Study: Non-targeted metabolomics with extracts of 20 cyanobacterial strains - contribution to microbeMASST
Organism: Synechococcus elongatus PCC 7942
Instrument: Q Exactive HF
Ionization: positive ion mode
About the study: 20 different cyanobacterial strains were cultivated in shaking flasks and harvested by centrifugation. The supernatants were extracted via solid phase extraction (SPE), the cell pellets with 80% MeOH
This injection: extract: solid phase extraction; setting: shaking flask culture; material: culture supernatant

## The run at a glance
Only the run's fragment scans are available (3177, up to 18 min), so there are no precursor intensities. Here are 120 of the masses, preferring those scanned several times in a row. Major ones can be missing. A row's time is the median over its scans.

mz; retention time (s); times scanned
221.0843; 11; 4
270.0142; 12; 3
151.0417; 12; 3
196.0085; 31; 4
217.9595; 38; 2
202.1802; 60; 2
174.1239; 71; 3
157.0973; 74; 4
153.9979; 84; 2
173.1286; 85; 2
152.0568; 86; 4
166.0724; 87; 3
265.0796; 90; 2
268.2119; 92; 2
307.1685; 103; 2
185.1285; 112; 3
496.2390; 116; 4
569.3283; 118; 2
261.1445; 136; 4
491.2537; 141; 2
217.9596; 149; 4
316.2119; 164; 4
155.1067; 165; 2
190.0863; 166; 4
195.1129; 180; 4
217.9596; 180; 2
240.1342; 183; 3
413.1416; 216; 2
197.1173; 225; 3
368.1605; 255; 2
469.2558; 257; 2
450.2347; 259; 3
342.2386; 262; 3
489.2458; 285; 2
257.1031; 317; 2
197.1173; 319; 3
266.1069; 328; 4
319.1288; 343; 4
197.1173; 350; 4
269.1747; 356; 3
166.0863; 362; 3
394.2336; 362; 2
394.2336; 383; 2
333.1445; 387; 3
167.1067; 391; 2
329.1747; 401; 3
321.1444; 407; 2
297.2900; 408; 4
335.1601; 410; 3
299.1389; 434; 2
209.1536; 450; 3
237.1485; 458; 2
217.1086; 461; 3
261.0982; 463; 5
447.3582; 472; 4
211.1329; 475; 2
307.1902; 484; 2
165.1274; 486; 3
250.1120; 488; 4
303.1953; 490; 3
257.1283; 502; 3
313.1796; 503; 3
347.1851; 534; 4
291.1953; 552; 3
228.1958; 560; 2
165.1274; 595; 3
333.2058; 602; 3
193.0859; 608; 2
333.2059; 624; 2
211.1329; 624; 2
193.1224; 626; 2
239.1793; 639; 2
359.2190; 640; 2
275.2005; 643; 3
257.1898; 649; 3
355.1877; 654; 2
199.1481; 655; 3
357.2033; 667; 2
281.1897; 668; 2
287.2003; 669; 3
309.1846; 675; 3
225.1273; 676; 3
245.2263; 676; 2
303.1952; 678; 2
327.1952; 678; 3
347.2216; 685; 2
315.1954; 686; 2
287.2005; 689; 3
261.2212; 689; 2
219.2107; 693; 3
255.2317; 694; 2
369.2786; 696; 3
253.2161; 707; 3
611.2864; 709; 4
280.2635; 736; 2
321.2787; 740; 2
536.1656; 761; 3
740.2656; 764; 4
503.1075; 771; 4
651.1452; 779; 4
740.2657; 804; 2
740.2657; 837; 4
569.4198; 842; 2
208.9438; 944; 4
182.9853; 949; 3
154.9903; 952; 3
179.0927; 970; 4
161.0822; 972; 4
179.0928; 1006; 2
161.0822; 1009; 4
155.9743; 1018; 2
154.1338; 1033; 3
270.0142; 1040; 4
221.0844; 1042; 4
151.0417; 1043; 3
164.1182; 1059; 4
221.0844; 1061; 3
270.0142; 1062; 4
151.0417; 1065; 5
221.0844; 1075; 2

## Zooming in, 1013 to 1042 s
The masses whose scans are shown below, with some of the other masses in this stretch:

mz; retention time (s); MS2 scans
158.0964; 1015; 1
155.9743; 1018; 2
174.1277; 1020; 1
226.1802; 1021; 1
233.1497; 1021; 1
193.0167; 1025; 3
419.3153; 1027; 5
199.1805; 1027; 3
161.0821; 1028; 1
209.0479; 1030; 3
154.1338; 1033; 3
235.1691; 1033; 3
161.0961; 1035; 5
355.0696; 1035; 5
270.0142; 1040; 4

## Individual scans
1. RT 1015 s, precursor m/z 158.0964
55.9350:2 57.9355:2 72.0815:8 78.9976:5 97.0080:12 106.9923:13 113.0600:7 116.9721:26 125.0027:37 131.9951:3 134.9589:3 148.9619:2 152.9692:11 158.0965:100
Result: Best ion formula, uncertain: C11H12N+. May be an in-source fragment. Much of the strong signal is not assigned to this ion.

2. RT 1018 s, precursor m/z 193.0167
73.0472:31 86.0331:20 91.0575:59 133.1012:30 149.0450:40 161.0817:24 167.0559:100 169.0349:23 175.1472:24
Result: Reads as siloxane background ion. Estimated probability 0.95.

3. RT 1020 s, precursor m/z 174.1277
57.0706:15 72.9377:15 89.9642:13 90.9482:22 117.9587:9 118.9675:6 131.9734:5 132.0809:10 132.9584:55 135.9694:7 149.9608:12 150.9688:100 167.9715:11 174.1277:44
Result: Ion formula C12H16N+; adduct and structure open. Much of the strong signal is not assigned to this ion.

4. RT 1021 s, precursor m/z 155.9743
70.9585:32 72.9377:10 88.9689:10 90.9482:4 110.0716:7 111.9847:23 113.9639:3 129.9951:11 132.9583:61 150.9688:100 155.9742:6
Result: Reads as inorganic or metal-containing ion. Estimated probability 0.80.

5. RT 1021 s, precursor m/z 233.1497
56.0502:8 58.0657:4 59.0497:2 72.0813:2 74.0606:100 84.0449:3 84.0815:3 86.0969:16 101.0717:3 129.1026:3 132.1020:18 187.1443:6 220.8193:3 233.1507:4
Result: Ion C10H21N2O4+, likely [M+H]+ of C10H20N2O4; structure open. Estimated probability 0.99. Class: Carboxylic acids and derivatives.
Peak assignments: m/z 56.0502 C3H6N+; m/z 74.0606 C3H8NO+; m/z 86.0969 C5H12N+; m/z 132.1020 C6H14NO2+; m/z 187.1443 C9H19N2O2+; m/z 233.1507 precursor

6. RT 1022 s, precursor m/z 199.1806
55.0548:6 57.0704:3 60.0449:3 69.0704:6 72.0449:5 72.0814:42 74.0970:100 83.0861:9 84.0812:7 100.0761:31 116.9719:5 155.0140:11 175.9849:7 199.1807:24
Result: Ion C11H23N2O+, likely [M+H]+ of C11H22N2O; structure open. Estimated probability 0.89.
Chance of each structure for C11H22N2O [M+H]+: 3-cyclohexyl-1,1-diethylurea, CCN(CC)C(=O)NC1CCCCC1 (0.23); something else (0.77)
Peak assignments: m/z 55.0548 C4H7+; m/z 69.0704 C5H9+; m/z 72.0449 C3H6NO+; m/z 72.0814 C4H10N+; m/z 74.0970 C4H12N+; m/z 83.0861 C6H11+; m/z 84.0812 C5H10N+; m/z 100.0761 C5H10NO+; m/z 199.1807 precursor

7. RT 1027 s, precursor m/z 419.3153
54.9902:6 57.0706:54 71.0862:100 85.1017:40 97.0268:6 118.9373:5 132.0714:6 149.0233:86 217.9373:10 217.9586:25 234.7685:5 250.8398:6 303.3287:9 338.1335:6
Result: By mass alone: 149.0233 C8H5O3+, 85.1017 C6H13+, 71.0862 C5H11+. Possible markers: 149.0233 (phthalate).

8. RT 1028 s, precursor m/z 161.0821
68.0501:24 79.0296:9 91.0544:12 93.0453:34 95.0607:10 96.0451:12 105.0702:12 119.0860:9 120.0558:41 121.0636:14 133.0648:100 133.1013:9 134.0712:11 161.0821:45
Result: Ion formula C8H9N4+; adduct and structure open. Estimated probability 1.00.
Peak assignments: m/z 68.0501 C4H6N+; m/z 79.0296 C4H3N2+; m/z 93.0453 C5H5N2+; m/z 95.0607 C5H7N2+; m/z 120.0558 C6H6N3+; m/z 121.0636 C6H7N3+•; m/z 134.0712 C7H8N3+; m/z 161.0821 precursor

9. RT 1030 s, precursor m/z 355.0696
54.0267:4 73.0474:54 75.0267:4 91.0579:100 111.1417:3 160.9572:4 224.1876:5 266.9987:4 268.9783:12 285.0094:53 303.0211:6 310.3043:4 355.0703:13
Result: Reads as siloxane background ion. Estimated probability 0.95.

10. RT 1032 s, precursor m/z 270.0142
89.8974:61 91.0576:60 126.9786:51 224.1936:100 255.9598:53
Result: Probably not a sample metabolite as such: magnesium adduct ion, MgC14H7O3Na+. This scan alone may not settle the call. Estimated probability 0.94.

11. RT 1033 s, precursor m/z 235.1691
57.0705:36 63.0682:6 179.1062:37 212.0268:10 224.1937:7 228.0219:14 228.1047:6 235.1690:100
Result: Tentatively 3,5-Ditert-butyl-4-hydroxybenzaldehyde, CC(C)(C)c1cc(C=O)cc(C(C)(C)C)c1O or a related isomer (C15H22O2, [M+H]+). Estimated probability 0.66.
Chance of each structure for C15H22O2 [M+H]+: 3,5-Ditert-butyl-4-hydroxybenzaldehyde, CC(C)(C)c1cc(C=O)cc(C(C)(C)C)c1O (0.49); 3,5-Di-tert-butylsalicylaldehyde, CC(C)(C)c1cc(C=O)c(O)c(C(C)(C)C)c1 (0.08); something else (0.43)
Peak assignments: m/z 57.0705 C4H9+; m/z 179.1062 C11H15O2+; m/z 235.1690 precursor

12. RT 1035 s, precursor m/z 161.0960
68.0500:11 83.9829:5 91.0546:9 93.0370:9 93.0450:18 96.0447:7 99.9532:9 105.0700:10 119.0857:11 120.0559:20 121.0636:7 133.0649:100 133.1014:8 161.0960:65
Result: Ion formula C11H13O+; adduct and structure open. This scan alone may not settle the call. Estimated probability 0.93.
Peak assignments: m/z 91.0546 C7H7+; m/z 105.0700 C8H9+; m/z 119.0857 C9H11+; m/z 133.0649 C9H9O+; m/z 133.1014 C10H13+; m/z 161.0960 precursor

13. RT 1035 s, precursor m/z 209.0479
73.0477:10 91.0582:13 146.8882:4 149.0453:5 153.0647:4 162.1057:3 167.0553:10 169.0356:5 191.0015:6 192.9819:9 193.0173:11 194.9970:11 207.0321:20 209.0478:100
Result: Reads as siloxane background ion. Estimated probability 0.95.

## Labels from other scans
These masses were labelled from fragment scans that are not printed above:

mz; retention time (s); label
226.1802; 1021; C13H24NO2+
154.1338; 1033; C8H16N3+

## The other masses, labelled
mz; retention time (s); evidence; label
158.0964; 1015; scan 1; tentatively C11H12N+ (the spectrum may be mixed)
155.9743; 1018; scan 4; probably an inorganic or metal-containing ion
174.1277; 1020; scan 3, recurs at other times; probably C12H16N+ (the spectrum may be mixed) (perhaps background, or a peak's tail)
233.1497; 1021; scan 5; probably C10H20N2O4 [M+H]+
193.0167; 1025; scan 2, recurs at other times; probably a siloxane background ion (perhaps background, or a peak's tail)
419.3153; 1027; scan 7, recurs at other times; unlabelled (perhaps background, or a peak's tail)
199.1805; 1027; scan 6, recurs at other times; probably C11H22N2O [M+H]+ (perhaps background, or a peak's tail)
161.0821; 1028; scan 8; C8H9N4+
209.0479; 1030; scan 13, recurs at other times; probably a siloxane background ion (perhaps background, or a peak's tail)
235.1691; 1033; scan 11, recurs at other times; tentatively 3,5-Ditert-butyl-4-hydroxybenzaldehyde or an isomer, C15H22O2 [M+H]+, usually a lab contaminant (perhaps background, or a peak's tail)
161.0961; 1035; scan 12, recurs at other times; probably C11H13O+ (perhaps background, or a peak's tail)
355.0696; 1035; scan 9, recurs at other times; probably a siloxane background ion (perhaps background, or a peak's tail)
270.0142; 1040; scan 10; probably a magnesium adduct ion